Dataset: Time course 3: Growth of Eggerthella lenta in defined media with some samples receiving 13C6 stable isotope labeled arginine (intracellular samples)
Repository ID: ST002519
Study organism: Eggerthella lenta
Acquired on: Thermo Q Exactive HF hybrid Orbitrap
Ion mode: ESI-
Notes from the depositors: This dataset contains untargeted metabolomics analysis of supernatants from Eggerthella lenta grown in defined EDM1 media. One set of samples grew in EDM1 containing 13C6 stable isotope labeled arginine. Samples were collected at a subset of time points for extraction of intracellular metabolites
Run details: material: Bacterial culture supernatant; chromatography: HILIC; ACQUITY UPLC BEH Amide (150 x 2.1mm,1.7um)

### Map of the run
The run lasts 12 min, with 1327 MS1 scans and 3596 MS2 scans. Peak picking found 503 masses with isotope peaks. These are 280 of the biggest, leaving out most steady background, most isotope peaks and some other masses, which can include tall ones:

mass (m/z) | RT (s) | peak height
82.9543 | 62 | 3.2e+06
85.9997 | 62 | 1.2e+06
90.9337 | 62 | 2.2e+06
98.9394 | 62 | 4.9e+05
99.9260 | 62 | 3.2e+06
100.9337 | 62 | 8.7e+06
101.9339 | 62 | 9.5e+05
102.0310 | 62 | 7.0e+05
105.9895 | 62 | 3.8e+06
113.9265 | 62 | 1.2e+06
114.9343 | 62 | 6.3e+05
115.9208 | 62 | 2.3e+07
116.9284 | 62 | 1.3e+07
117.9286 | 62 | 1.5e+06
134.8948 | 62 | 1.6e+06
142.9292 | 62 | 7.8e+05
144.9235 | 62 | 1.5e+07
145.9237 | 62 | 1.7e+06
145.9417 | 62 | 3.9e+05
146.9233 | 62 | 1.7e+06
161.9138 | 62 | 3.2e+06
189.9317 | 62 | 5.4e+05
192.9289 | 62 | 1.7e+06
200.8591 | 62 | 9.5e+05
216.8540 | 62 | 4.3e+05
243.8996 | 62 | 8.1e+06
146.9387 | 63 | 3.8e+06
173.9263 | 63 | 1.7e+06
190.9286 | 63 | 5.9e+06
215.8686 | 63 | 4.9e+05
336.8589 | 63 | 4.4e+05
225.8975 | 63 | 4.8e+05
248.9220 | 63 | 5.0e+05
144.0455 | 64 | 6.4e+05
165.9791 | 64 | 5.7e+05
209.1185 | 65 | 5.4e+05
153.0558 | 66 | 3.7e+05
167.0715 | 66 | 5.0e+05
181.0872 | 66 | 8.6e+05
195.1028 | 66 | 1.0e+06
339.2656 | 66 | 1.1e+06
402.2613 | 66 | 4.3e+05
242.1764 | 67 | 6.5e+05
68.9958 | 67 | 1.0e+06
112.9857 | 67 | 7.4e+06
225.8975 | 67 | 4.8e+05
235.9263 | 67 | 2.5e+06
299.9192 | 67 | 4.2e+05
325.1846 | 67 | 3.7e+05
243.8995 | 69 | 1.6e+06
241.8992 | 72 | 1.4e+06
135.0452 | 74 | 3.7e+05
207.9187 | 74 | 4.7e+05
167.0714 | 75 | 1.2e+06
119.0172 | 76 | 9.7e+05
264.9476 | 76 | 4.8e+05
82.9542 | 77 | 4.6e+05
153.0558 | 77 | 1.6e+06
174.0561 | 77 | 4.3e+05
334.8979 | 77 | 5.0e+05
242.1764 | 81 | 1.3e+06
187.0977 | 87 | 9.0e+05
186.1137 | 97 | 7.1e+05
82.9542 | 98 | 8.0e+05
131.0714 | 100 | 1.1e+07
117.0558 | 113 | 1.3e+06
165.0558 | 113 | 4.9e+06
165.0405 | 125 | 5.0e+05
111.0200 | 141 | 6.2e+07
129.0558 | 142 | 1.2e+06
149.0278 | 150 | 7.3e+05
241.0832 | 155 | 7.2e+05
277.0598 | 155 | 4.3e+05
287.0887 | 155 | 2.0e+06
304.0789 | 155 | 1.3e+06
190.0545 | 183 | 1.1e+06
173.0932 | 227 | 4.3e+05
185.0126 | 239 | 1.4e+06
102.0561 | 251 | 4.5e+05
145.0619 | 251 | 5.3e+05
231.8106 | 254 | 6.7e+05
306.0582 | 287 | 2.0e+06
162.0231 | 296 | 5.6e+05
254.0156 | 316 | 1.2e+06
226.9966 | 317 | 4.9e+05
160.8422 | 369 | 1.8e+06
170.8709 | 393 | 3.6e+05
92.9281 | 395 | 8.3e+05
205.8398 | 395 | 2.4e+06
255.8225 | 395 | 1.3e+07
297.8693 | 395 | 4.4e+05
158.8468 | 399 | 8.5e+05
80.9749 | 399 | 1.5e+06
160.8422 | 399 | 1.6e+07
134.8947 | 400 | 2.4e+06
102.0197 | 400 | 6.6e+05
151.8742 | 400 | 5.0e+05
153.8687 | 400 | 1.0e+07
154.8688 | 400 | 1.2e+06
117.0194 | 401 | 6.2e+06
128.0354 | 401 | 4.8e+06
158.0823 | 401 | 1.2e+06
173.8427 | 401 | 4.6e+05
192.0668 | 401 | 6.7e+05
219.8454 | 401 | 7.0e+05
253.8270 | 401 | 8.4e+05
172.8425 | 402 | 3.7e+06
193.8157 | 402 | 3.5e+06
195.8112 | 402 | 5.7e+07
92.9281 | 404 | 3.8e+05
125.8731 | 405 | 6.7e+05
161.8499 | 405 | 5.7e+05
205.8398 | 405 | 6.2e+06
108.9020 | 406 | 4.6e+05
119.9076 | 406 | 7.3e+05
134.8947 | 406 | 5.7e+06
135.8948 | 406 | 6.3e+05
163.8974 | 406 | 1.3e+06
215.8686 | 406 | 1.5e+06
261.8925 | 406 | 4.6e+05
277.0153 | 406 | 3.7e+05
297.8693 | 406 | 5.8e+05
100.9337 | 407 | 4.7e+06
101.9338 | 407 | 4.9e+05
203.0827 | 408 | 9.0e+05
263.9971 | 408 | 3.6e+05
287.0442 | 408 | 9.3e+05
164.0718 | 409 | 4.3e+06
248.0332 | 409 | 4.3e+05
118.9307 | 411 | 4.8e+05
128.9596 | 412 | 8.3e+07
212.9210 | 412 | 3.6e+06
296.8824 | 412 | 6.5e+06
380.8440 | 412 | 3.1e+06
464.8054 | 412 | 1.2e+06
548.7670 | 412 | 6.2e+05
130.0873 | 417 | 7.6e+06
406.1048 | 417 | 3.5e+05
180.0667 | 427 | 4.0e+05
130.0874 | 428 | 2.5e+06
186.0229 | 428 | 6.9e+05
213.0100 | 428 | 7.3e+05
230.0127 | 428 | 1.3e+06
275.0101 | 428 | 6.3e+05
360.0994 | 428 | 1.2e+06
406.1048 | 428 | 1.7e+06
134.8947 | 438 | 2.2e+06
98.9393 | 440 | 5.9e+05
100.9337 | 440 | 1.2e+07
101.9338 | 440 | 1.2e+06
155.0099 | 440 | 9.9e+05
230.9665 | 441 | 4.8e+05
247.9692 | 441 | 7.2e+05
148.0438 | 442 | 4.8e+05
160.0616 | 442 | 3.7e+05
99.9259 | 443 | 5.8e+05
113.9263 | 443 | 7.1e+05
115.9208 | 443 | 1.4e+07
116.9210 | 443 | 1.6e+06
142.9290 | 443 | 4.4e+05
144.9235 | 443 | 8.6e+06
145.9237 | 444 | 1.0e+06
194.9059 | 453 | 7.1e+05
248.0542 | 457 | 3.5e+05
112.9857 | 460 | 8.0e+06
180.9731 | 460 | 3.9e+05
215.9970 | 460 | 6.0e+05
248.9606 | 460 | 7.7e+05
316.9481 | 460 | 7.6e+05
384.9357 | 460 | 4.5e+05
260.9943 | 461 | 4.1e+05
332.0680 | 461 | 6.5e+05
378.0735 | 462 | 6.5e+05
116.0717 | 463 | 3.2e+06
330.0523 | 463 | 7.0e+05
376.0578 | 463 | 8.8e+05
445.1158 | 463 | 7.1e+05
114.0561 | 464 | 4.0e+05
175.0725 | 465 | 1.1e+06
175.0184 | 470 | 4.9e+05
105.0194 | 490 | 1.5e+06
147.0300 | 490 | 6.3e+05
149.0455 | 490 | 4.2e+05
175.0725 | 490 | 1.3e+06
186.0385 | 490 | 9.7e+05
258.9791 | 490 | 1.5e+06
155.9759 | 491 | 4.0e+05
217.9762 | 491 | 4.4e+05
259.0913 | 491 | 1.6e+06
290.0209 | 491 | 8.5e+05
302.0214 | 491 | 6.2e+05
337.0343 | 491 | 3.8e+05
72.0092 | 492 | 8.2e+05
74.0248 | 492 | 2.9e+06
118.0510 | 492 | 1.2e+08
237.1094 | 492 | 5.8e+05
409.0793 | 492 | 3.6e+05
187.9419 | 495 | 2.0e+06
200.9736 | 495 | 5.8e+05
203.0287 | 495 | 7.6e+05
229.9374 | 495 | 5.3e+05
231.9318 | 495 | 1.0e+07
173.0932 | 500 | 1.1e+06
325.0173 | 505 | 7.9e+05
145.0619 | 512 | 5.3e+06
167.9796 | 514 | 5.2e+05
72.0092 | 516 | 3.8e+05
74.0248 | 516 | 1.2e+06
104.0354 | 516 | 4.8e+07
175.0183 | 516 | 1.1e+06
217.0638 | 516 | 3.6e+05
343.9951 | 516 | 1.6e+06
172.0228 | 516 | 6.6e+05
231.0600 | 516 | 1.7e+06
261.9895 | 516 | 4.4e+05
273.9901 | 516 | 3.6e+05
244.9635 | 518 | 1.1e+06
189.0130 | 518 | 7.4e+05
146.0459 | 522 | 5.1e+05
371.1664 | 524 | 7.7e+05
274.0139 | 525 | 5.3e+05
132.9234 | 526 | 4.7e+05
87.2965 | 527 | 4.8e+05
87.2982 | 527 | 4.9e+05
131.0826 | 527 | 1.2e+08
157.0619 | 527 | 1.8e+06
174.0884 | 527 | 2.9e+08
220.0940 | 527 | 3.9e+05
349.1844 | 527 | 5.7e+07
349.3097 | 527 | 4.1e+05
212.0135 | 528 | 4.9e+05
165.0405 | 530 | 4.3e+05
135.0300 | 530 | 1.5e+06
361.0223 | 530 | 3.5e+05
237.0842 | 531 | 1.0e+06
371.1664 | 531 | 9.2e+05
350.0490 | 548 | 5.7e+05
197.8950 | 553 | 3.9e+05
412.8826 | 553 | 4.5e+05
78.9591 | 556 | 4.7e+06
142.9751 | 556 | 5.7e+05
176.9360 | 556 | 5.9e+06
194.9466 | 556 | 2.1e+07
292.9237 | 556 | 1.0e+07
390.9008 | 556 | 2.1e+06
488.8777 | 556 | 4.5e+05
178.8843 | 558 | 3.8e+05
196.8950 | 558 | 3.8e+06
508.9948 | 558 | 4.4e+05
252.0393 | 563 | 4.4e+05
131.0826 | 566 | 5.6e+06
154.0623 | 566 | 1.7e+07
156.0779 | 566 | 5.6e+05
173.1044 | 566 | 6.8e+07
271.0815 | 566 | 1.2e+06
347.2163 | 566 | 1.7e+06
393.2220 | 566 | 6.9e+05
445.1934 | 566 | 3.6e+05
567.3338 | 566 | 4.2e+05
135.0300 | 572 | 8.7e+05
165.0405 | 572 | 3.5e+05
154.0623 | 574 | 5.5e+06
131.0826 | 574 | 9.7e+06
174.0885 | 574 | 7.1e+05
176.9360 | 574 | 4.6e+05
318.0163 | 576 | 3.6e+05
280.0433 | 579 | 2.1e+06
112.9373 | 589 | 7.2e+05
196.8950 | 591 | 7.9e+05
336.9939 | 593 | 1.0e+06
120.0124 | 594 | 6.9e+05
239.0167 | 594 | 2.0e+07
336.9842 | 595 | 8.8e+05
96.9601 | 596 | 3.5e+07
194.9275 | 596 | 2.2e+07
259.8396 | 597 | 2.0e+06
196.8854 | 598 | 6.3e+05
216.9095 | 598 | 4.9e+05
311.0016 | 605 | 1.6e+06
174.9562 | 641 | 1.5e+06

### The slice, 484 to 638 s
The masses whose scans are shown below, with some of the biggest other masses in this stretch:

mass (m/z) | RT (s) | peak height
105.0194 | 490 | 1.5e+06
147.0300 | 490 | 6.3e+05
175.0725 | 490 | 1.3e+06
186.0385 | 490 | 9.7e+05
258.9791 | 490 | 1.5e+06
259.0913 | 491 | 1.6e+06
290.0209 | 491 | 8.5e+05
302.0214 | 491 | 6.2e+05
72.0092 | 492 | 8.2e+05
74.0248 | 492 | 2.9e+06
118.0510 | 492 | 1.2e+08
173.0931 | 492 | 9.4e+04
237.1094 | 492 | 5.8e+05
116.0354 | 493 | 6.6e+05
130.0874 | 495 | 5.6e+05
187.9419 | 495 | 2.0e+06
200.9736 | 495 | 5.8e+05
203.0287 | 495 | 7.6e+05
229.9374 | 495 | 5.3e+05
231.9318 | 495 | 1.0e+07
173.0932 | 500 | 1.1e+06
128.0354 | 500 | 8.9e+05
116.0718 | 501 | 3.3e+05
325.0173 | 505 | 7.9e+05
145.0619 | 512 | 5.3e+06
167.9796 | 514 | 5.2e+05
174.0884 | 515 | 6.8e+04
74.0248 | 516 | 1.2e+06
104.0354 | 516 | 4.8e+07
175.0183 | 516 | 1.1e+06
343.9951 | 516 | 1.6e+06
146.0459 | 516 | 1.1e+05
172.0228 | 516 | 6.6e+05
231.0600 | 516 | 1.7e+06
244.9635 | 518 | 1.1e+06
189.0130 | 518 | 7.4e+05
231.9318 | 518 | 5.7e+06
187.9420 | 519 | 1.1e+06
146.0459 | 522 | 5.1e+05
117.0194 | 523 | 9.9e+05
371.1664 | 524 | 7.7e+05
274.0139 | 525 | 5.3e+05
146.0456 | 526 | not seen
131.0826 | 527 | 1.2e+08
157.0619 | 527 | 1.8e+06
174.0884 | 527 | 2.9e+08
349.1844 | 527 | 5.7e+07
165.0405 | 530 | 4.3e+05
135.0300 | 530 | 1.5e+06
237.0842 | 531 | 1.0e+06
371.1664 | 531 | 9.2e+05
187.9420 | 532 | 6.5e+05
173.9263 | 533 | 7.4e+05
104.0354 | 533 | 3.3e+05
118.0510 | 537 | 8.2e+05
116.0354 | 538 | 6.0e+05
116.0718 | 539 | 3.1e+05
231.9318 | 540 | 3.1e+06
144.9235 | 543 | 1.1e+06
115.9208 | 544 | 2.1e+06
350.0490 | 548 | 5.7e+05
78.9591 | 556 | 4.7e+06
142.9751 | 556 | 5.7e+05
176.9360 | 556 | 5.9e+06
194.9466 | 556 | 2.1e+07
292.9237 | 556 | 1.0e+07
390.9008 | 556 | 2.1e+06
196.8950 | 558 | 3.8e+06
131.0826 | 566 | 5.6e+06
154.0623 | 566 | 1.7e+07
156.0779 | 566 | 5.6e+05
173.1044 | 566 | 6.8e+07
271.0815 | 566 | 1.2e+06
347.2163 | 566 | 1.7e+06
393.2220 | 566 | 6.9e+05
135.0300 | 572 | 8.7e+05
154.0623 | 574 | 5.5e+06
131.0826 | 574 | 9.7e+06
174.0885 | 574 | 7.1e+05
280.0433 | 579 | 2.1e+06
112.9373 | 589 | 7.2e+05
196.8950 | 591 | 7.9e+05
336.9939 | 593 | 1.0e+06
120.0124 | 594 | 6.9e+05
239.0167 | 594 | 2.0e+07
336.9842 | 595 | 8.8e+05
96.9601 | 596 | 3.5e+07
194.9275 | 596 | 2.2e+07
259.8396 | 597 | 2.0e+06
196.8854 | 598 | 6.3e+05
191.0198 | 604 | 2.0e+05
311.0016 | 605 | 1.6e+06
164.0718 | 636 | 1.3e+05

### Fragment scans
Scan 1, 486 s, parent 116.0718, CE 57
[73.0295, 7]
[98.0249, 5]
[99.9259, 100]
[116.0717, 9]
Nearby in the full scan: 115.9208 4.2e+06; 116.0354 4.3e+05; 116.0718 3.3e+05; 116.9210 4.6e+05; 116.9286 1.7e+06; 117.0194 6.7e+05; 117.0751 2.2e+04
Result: Composition C5H10NO2-; not identified further. Some main peaks are unassigned, so the spectrum may be mixed. The spectrum may be mixed.

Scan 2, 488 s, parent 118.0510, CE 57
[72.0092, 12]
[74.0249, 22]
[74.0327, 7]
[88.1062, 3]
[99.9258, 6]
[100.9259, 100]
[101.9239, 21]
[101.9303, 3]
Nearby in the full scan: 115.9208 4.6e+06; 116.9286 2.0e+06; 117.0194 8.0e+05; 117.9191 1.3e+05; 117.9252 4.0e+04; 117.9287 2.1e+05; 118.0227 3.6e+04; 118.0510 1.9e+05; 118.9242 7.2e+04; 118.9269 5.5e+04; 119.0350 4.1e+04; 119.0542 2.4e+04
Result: Composition C4H8NO3-; not identified further. This scan alone may not settle the call. The spectrum may be mixed.

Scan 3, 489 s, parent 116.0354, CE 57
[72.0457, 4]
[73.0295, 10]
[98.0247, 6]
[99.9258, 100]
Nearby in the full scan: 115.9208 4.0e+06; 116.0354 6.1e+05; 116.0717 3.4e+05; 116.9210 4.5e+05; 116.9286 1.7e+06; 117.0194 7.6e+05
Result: Composition C4H6NO3-; not identified further. Some main peaks are unassigned, so the spectrum may be mixed. The spectrum may be mixed.

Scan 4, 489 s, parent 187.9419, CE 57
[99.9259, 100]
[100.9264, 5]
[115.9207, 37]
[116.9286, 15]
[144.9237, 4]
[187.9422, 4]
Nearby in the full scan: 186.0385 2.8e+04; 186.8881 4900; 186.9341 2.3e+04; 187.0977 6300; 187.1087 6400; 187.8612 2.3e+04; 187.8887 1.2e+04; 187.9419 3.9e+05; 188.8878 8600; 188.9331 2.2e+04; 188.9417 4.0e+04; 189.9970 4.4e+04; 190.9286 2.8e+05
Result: Likely inorganic or metal-containing ion.

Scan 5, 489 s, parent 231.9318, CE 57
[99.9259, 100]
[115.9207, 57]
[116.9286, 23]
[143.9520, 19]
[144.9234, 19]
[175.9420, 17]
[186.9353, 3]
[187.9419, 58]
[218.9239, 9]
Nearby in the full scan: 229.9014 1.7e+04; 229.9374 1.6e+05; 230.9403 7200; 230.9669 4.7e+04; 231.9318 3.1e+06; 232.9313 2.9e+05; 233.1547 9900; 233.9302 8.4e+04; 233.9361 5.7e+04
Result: Likely inorganic or metal-containing ion.

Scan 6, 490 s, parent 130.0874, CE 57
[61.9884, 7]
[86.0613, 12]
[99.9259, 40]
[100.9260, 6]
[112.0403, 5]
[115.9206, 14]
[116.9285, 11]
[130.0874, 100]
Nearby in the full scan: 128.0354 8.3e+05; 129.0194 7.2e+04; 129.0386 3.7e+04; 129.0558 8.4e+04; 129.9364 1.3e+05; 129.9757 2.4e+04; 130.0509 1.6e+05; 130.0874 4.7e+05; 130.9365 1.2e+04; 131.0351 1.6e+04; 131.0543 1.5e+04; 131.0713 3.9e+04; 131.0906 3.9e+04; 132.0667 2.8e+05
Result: Best ion formula, uncertain: C6H12NO2-. May be an in-source fragment.

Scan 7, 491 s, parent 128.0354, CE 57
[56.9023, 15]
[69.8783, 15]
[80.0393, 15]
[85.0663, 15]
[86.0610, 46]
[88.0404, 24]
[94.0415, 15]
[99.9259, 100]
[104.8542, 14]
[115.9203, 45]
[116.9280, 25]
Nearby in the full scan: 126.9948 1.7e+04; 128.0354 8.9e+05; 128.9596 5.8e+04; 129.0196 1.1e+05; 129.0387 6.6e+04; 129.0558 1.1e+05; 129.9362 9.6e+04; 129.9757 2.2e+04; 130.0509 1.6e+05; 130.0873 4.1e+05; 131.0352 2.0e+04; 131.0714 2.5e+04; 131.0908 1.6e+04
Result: Composition C5H6NO3-; not identified further. This scan alone may not settle the call. Some main peaks are unassigned, so the spectrum may be mixed.

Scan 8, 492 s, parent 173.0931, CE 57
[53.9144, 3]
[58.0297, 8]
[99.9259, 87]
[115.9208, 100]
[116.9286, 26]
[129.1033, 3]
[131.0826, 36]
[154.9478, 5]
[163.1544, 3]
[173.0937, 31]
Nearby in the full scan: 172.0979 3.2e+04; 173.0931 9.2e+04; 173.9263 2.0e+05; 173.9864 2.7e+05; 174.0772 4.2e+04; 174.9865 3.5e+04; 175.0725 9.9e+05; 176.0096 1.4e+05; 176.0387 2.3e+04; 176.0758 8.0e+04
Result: Composition C7H13N2O3-; not identified further. Some main peaks are unassigned, so the spectrum may be mixed.

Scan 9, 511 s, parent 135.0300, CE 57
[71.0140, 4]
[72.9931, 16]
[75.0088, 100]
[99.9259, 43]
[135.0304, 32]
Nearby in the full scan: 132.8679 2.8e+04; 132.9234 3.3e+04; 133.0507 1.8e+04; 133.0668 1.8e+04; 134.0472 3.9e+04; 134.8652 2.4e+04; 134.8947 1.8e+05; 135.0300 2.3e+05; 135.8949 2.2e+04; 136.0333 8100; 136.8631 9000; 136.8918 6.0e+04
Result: Composition C4H7O5-; not identified further.
Peaks: 71.0140 = C3H3O2- (loss of CH2O2 + H2O); 72.9931 = C2HO3- (loss of C2H6O2); 75.0088 = C2H3O3- (loss of C2H4O2); 135.0304 = C4H7O5- precursor

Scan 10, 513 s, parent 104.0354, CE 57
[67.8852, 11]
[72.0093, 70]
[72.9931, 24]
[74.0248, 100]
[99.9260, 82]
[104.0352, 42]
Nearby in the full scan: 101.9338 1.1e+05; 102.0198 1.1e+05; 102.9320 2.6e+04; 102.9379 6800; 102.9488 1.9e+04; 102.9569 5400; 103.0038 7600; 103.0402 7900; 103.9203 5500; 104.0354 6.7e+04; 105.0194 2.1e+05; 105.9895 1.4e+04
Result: [M-H]- of C3H7NO3: SERINE, NC(CO)C(=O)O. Likely class: Carboxylic acids and derivatives.
Chance of each structure for C3H7NO3 [M-H]-: SERINE, NC(CO)C(=O)O 91%; something else 9%
Peaks: 72.0093 = C2H2NO2- (loss of CH4O); 72.9931 = C2HO3- (loss of CH5N); 74.0248 = C2H4NO2- glycinate; 104.0352 = C3H6NO3- precursor

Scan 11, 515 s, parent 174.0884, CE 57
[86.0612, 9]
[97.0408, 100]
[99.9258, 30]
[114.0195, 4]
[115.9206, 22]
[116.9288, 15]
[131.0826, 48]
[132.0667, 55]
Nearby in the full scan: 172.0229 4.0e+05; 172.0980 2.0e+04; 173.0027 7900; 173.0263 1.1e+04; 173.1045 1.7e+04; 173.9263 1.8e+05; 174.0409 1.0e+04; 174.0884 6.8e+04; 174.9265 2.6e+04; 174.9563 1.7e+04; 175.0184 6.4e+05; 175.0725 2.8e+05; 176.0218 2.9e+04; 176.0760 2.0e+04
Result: Ion C6H12N3O3-, likely [M-H]- of C6H13N3O3; structure open.
Chance of each structure for C6H13N3O3 [M-H]-: Citrulline, NC(=O)NCCCC(N)C(=O)O 10%; 5-Guanidino-2-hydroxypentanoic acid, N=C(N)NCCCC(O)C(=O)O 8%; N=C(N)OCCCC(N)C(=O)O 4%; something else 78%
Peaks: 86.0612 = C4H8NO- (loss of C2H4N2O2); 97.0408 = C4H5N2O- (loss of C2H7NO2); 114.0195 = C4H4NO3- (loss of C2H8N2); 131.0826 = C5H11N2O2- (loss of HNCO); 132.0667 = C5H10NO3- (loss of CH2N2)

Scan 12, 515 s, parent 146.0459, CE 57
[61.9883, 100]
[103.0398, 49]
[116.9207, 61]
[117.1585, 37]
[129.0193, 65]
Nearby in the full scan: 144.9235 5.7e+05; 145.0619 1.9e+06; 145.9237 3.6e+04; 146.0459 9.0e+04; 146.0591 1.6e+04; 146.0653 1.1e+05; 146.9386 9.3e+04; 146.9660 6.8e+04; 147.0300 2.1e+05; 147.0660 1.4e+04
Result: Composition C5H8NO4-; not identified further.
Peaks: 103.0398 = C4H7O3- (loss of HNCO); 129.0193 = C5H5O4- (loss of NH3)

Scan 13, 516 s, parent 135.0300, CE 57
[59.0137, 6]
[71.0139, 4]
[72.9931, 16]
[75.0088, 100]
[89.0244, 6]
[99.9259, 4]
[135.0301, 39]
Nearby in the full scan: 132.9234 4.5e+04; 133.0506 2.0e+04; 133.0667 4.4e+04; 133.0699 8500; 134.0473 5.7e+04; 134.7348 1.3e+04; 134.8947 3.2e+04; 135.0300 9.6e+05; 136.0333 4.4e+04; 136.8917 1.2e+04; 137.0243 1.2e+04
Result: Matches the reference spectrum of Threonic acid. Formula C4H8O5, ion [M-H]-, structure O=C(O)C(O)C(O)CO. Stereochemistry is not determined.
Peaks: 59.0137 = C2H3O2- acetate or sugar cross-ring ion; 71.0139 = C3H3O2- (loss of CH2O2 + H2O); 72.9931 = C2HO3- (loss of C2H6O2); 75.0088 = C2H3O3- (loss of C2H4O2); 89.0244 = C3H5O3- (loss of CH2O2); 135.0301 = C4H7O5- precursor

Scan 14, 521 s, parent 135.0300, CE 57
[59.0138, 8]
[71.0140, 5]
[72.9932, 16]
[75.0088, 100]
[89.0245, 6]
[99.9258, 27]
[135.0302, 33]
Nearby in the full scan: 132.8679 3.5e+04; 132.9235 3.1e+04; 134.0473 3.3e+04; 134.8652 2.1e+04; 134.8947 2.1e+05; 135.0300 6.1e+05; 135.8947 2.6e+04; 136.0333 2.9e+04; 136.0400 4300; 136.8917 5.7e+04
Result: Level 2: Threonic acid | C4H8O5 | [M-H]- | O=C(O)C(O)C(O)CO Regioisomers cannot be ruled out by MS2. Belongs to Organooxygen compounds.
Peaks: 59.0138 = C2H3O2- acetate or sugar cross-ring ion; 71.0140 = C3H3O2- (loss of CH2O2 + H2O); 72.9932 = C2HO3- (loss of C2H6O2); 75.0088 = C2H3O3- (loss of C2H4O2); 89.0245 = C3H5O3- (loss of CH2O2); 135.0302 = C4H7O5- precursor

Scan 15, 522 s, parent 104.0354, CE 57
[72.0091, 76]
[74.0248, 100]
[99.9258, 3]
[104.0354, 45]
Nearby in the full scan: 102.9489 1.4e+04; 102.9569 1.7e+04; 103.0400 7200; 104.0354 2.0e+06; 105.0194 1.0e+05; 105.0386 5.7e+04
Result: Composition C3H6NO3-; not identified further. Likely class: Carboxylic acids and derivatives.
Peaks: 72.0091 = C2H2NO2- (loss of CH4O); 74.0248 = C2H4NO2- (loss of CH2O); 104.0354 = C3H6NO3- precursor

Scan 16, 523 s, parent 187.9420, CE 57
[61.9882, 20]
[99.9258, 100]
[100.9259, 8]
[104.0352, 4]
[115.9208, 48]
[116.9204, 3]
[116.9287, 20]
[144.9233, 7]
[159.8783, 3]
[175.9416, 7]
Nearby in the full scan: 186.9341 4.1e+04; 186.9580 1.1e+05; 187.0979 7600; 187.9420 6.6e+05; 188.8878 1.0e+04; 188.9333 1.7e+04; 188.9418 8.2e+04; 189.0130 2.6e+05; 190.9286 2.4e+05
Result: Likely inorganic or metal-containing ion.

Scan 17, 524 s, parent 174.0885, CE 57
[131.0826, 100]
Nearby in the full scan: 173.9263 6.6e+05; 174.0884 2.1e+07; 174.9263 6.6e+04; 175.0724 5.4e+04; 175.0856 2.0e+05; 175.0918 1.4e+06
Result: Likely Citrulline, NC(=O)NCCCC(N)C(=O)O (C6H13N3O3, [M-H]-). Likely class: Carboxylic acids and derivatives.
Chance of each structure for C6H13N3O3 [M-H]-: Citrulline, NC(=O)NCCCC(N)C(=O)O 75%; something else 25%
Peaks: 131.0826 = C5H11N2O2- (loss of HNCO)

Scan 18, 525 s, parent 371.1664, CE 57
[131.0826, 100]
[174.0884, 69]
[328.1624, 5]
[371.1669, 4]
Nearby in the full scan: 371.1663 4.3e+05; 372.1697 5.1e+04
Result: Best ion formula, uncertain: C12H24N6NaO6-. This ion alone may not settle the call.
Peaks: 131.0826 = C5H11N2O2-; 174.0884 = C6H12N3O3-; 371.1669 = C12H24N6NaO6- precursor

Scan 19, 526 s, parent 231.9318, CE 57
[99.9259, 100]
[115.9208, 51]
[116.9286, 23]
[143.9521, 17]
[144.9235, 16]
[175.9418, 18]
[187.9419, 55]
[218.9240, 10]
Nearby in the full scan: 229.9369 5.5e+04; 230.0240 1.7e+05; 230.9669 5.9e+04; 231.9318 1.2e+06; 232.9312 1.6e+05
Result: Likely inorganic or metal-containing ion.

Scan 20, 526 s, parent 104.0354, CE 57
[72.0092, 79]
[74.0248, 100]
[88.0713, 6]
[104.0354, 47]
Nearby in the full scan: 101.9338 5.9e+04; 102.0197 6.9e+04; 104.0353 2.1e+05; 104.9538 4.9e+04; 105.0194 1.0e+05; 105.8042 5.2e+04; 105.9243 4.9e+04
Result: Tentatively SERINE, NC(CO)C(=O)O or a related isomer (C3H7NO3, [M-H]-). Likely class: Carboxylic acids and derivatives.
Chance of each structure for C3H7NO3 [M-H]-: SERINE, NC(CO)C(=O)O 48%; 2,3-dihydroxypropanamide, NC(=O)C(O)CO 11%; something else 41%
Peaks: 72.0092 = C2H2NO2- (loss of CH4O); 74.0248 = C2H4NO2- (loss of CH2O); 104.0354 = C3H6NO3- precursor

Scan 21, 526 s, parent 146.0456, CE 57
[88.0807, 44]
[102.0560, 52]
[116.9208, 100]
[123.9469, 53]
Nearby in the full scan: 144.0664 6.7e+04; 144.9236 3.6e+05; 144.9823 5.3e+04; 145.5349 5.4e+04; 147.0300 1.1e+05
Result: Best ion formula, uncertain: C5H8NO4-. This scan alone may not settle the call. Some main peaks are unassigned, so the spectrum may be mixed.

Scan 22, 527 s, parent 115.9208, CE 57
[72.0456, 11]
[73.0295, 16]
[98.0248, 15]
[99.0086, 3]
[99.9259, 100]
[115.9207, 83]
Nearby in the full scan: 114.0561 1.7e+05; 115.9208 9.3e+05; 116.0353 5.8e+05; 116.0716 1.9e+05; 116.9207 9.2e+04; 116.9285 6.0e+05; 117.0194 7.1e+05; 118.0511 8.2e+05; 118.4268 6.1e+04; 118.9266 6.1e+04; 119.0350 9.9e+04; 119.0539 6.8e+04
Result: No confident match or formula.

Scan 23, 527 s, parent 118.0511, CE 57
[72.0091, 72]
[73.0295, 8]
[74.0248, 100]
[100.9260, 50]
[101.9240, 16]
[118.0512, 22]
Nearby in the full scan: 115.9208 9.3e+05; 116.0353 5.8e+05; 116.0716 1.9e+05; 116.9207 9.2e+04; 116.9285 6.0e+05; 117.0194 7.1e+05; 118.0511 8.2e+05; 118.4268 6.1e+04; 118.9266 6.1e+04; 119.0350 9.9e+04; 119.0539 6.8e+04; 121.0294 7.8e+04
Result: Likely threonine, CC(O)C(N)C(=O)O (C4H9NO3, [M-H]-).
Chance of each structure for C4H9NO3 [M-H]-: threonine, CC(O)C(N)C(=O)O 90%; 2,3-dihydroxybutanamide, CC(O)C(O)C(N)=O 4%; something else 6%
Peaks: 72.0091 = C2H2NO2- (loss of C2H6O); 73.0295 = C3H5O2- (loss of CH3NO); 74.0248 = C2H4NO2- glycinate; 118.0512 = C4H8NO3- precursor

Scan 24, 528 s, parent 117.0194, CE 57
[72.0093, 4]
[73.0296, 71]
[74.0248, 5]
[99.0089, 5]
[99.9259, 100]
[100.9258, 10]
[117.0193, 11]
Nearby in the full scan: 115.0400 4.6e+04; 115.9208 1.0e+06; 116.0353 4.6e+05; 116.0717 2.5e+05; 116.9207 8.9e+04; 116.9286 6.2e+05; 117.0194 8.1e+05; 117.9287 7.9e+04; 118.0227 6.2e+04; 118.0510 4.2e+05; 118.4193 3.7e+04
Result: Likely Succinic acid, O=C(O)CCC(=O)O (C4H6O4, [M-H]-).

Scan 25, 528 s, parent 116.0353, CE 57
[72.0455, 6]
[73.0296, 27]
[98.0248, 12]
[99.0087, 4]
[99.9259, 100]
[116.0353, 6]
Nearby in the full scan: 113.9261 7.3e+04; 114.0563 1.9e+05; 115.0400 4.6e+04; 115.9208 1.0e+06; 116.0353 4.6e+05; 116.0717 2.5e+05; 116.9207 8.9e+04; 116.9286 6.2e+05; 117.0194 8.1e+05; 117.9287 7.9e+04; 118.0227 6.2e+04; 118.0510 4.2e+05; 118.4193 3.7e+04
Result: Composition C4H6NO3-; not identified further. The spectrum may be mixed.

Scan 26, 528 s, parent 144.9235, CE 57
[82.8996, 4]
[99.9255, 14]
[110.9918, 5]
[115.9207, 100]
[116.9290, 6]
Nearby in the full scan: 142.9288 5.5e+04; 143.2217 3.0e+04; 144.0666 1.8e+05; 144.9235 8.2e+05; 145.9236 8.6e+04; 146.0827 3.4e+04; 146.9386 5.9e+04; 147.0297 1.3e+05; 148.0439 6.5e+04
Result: Likely inorganic or metal-containing ion.

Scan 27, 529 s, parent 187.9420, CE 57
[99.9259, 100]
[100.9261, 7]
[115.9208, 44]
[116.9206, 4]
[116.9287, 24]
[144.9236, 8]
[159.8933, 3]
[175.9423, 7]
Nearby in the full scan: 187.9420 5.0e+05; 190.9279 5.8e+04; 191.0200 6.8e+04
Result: Likely inorganic or metal-containing ion.

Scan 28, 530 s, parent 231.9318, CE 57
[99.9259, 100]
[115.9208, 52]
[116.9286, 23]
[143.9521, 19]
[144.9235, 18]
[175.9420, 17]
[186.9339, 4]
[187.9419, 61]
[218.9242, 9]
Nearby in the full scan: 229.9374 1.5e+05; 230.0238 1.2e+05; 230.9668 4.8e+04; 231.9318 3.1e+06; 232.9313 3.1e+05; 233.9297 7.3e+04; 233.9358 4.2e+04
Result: Likely inorganic or metal-containing ion.

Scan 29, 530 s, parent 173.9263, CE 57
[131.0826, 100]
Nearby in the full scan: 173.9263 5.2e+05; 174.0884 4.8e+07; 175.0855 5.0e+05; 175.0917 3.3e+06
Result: Likely metal adduct ion. This scan alone may not settle the call. The spectrum may be mixed.

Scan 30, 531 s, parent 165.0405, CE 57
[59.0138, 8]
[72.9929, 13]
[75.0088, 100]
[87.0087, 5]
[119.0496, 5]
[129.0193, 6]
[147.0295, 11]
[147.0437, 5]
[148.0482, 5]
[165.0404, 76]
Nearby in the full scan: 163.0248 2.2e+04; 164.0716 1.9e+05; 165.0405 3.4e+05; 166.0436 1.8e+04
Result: Likely Xylonic acid, O=C(O)C(O)C(O)C(O)CO (C5H10O6, [M-H]-).
Chance of each structure for C5H10O6 [M-H]-: Xylonic acid, O=C(O)C(O)C(O)C(O)CO 77%; something else 23%
Peaks: 59.0138 = C2H3O2- acetate or sugar cross-ring ion; 72.9929 = C2HO3- (loss of C3H8O3); 75.0088 = C2H3O3- (loss of C3H6O3); 87.0087 = C3H3O3- (loss of C2H6O3); 129.0193 = C5H5O4- (loss of 2 H2O); 147.0295 = C5H7O5- (loss of H2O); 165.0404 = C5H9O6- precursor

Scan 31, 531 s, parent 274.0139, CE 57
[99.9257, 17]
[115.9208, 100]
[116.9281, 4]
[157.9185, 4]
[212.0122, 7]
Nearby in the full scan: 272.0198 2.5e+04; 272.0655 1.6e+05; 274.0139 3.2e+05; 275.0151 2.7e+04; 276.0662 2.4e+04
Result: Likely inorganic or metal-containing ion.

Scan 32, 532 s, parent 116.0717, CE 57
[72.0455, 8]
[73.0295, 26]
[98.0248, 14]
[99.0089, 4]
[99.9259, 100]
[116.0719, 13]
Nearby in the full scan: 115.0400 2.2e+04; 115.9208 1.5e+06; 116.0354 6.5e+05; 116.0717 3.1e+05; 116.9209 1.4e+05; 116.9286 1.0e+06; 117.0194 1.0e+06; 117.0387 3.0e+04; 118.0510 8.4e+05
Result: Ion C5H10NO2-, likely [M-H]- of C5H11NO2; structure open. Some main peaks are unassigned, so the spectrum may be mixed. The spectrum may be mixed.

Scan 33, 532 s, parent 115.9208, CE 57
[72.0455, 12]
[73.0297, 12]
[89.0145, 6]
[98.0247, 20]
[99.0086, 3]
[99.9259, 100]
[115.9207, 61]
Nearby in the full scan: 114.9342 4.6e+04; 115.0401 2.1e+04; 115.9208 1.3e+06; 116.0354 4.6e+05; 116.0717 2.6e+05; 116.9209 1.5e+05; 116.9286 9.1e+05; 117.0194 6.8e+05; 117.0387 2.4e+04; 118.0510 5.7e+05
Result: No confident match or formula.

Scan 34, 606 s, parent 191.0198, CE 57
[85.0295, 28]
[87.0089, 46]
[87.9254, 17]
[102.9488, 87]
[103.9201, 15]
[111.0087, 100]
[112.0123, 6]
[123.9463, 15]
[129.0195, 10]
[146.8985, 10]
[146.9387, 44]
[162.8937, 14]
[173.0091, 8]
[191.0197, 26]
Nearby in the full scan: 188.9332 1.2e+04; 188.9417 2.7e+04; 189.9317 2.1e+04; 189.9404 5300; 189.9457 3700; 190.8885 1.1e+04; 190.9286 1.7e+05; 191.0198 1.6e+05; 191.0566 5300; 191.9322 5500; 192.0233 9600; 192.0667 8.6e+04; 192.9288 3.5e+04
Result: Best ion formula, uncertain: C6H7O7-. The call may need more than this one scan. The spectrum may be mixed.

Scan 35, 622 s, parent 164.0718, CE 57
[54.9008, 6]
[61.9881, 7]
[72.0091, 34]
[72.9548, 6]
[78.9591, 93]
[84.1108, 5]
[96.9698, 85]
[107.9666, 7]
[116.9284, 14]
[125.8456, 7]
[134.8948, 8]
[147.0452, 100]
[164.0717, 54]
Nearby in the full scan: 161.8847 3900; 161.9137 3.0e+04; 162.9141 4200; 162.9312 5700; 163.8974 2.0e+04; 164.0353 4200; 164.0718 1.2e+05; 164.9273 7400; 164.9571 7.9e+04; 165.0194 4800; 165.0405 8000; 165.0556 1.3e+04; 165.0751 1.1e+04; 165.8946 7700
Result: Likely Phenylalanine, NC(Cc1ccccc1)C(=O)O or a close isomer (C9H11NO2, [M-H]-). Some main peaks are unassigned, so the spectrum may be mixed.

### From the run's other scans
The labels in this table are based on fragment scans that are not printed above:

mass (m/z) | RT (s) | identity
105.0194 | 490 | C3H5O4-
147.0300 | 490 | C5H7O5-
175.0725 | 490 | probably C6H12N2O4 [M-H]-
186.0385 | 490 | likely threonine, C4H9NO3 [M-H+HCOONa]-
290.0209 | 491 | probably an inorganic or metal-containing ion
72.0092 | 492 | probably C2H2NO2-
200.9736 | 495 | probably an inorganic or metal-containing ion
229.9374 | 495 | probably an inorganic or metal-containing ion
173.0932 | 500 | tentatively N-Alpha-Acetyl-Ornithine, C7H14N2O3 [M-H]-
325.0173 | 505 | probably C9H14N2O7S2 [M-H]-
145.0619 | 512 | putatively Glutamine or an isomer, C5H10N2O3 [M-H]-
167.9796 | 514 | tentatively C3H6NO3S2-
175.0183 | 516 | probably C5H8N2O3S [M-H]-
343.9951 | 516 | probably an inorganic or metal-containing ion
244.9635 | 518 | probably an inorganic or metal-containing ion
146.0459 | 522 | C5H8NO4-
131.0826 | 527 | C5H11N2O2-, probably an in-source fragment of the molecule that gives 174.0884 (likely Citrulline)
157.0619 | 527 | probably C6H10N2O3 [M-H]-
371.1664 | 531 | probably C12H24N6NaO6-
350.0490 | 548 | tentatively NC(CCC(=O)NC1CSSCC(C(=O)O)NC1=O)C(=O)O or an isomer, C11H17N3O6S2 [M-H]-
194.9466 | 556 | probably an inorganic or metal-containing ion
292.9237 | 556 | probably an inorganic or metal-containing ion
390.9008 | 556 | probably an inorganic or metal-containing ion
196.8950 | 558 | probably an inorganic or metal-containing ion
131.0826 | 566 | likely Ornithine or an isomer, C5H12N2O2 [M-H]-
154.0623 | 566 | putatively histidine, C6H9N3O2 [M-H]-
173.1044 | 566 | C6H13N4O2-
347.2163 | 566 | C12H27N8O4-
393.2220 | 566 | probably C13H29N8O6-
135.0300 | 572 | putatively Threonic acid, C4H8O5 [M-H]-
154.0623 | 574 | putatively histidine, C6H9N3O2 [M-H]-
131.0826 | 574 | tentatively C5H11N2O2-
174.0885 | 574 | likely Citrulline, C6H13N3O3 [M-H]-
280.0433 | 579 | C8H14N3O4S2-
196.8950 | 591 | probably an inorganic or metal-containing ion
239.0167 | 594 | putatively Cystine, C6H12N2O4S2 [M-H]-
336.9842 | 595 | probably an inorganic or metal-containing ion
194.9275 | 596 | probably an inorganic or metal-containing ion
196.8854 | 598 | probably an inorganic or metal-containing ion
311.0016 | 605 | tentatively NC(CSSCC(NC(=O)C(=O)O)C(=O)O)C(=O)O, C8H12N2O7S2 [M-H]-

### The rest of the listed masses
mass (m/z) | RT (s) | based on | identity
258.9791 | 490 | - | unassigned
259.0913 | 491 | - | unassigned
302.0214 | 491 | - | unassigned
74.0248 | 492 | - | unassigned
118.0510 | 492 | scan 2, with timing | probably [M-H]- of the molecule that gives 186.0385 (likely threonine)
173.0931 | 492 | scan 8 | probably C7H13N2O3- (the spectrum may be mixed)
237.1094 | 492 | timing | probably [2M-H]- of the molecule that gives 186.0385 (likely threonine)
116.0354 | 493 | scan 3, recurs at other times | probably C4H6NO3- (the spectrum may be mixed) (perhaps background, or a peak's tail)
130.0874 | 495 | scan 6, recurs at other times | tentatively C6H12NO2- (perhaps background, or a peak's tail)
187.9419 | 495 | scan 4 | probably an inorganic or metal-containing ion
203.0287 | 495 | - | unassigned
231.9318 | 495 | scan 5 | probably an inorganic or metal-containing ion
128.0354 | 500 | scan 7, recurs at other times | probably C5H6NO3- (the spectrum may be mixed) (perhaps background, or a peak's tail)
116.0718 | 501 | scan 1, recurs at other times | probably C5H10NO2- (the spectrum may be mixed) (perhaps background, or a peak's tail)
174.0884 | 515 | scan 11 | probably C6H13N3O3 [M-H]-
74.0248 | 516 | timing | probably an in-source fragment of the molecule that gives 104.0354 (SERINE)
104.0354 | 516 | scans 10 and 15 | SERINE, C3H7NO3 [M-H]-
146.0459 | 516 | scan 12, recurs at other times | C5H8NO4- (perhaps background, or a peak's tail)
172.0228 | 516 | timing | probably [M-H+HCOONa]- of the molecule that gives 104.0354 (SERINE)
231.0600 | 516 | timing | probably [2M+Na-2H]- of the molecule that gives 104.0354 (SERINE)
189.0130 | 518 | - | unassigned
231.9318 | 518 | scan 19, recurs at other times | probably an inorganic or metal-containing ion (perhaps background, or a peak's tail)
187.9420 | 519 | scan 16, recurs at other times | probably an inorganic or metal-containing ion (perhaps background, or a peak's tail)
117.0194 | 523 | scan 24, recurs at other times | likely Succinic acid, C4H6O4 [M-H]- (perhaps background, or a peak's tail)
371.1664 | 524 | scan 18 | tentatively C12H24N6NaO6-
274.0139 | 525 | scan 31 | probably an inorganic or metal-containing ion
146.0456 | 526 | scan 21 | tentatively C5H8NO4- (the spectrum may be mixed) (not in the survey scan, so doubtful)
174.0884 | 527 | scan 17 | likely Citrulline, C6H13N3O3 [M-H]-
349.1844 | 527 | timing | probably [2M-H]- of the molecule that gives 174.0884 (likely Citrulline)
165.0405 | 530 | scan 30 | likely Xylonic acid, C5H10O6 [M-H]-
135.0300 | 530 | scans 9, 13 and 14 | putatively Threonic acid, C4H8O5 [M-H]-
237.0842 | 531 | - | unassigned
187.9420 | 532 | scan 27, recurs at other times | probably an inorganic or metal-containing ion (perhaps background, or a peak's tail)
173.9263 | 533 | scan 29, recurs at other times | probably a metal adduct ion (perhaps background, or a peak's tail)
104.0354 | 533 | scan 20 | tentatively SERINE or an isomer, C3H7NO3 [M-H]-
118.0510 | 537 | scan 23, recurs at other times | likely threonine, C4H9NO3 [M-H]- (perhaps background, or a peak's tail)
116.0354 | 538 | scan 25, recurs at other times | probably C4H6NO3- (the spectrum may be mixed) (perhaps background, or a peak's tail)
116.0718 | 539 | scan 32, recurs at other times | probably C5H11NO2 [M-H]- (the spectrum may be mixed) (perhaps background, or a peak's tail)
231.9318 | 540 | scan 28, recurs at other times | probably an inorganic or metal-containing ion (perhaps background, or a peak's tail)
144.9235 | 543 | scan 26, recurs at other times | probably an inorganic or metal-containing ion (perhaps background, or a peak's tail)
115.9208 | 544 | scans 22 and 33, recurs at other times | unassigned (perhaps background, or a peak's tail)
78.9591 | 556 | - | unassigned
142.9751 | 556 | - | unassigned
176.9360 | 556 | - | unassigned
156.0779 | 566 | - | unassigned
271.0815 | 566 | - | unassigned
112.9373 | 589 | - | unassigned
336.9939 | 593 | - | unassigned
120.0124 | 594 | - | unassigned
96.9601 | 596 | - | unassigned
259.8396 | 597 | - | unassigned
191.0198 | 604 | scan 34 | tentatively C6H7O7- (the spectrum may be mixed)
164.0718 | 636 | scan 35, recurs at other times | likely Phenylalanine or an isomer, C9H11NO2 [M-H]- (the spectrum may be mixed) (perhaps background, or a peak's tail)

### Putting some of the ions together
- At 490 s, 3 masses probably come from one molecule, likely threonine (C4H9NO3): 186.0385 [M-H+HCOONa]-, 118.0510 [M-H]- and 237.1094 [2M-H]-.
- At 516 s, 4 masses probably come from one molecule, SERINE (C3H7NO3): 104.0354 [M-H]-, 172.0228 [M-H+HCOONa]-, 231.0600 [2M+Na-2H]- and 74.0248 fragment.
- At 527 s, 3 masses probably come from one molecule, likely Citrulline (C6H13N3O3): 174.0884 [M-H]-, 349.1844 [2M-H]- and 131.0826 fragment.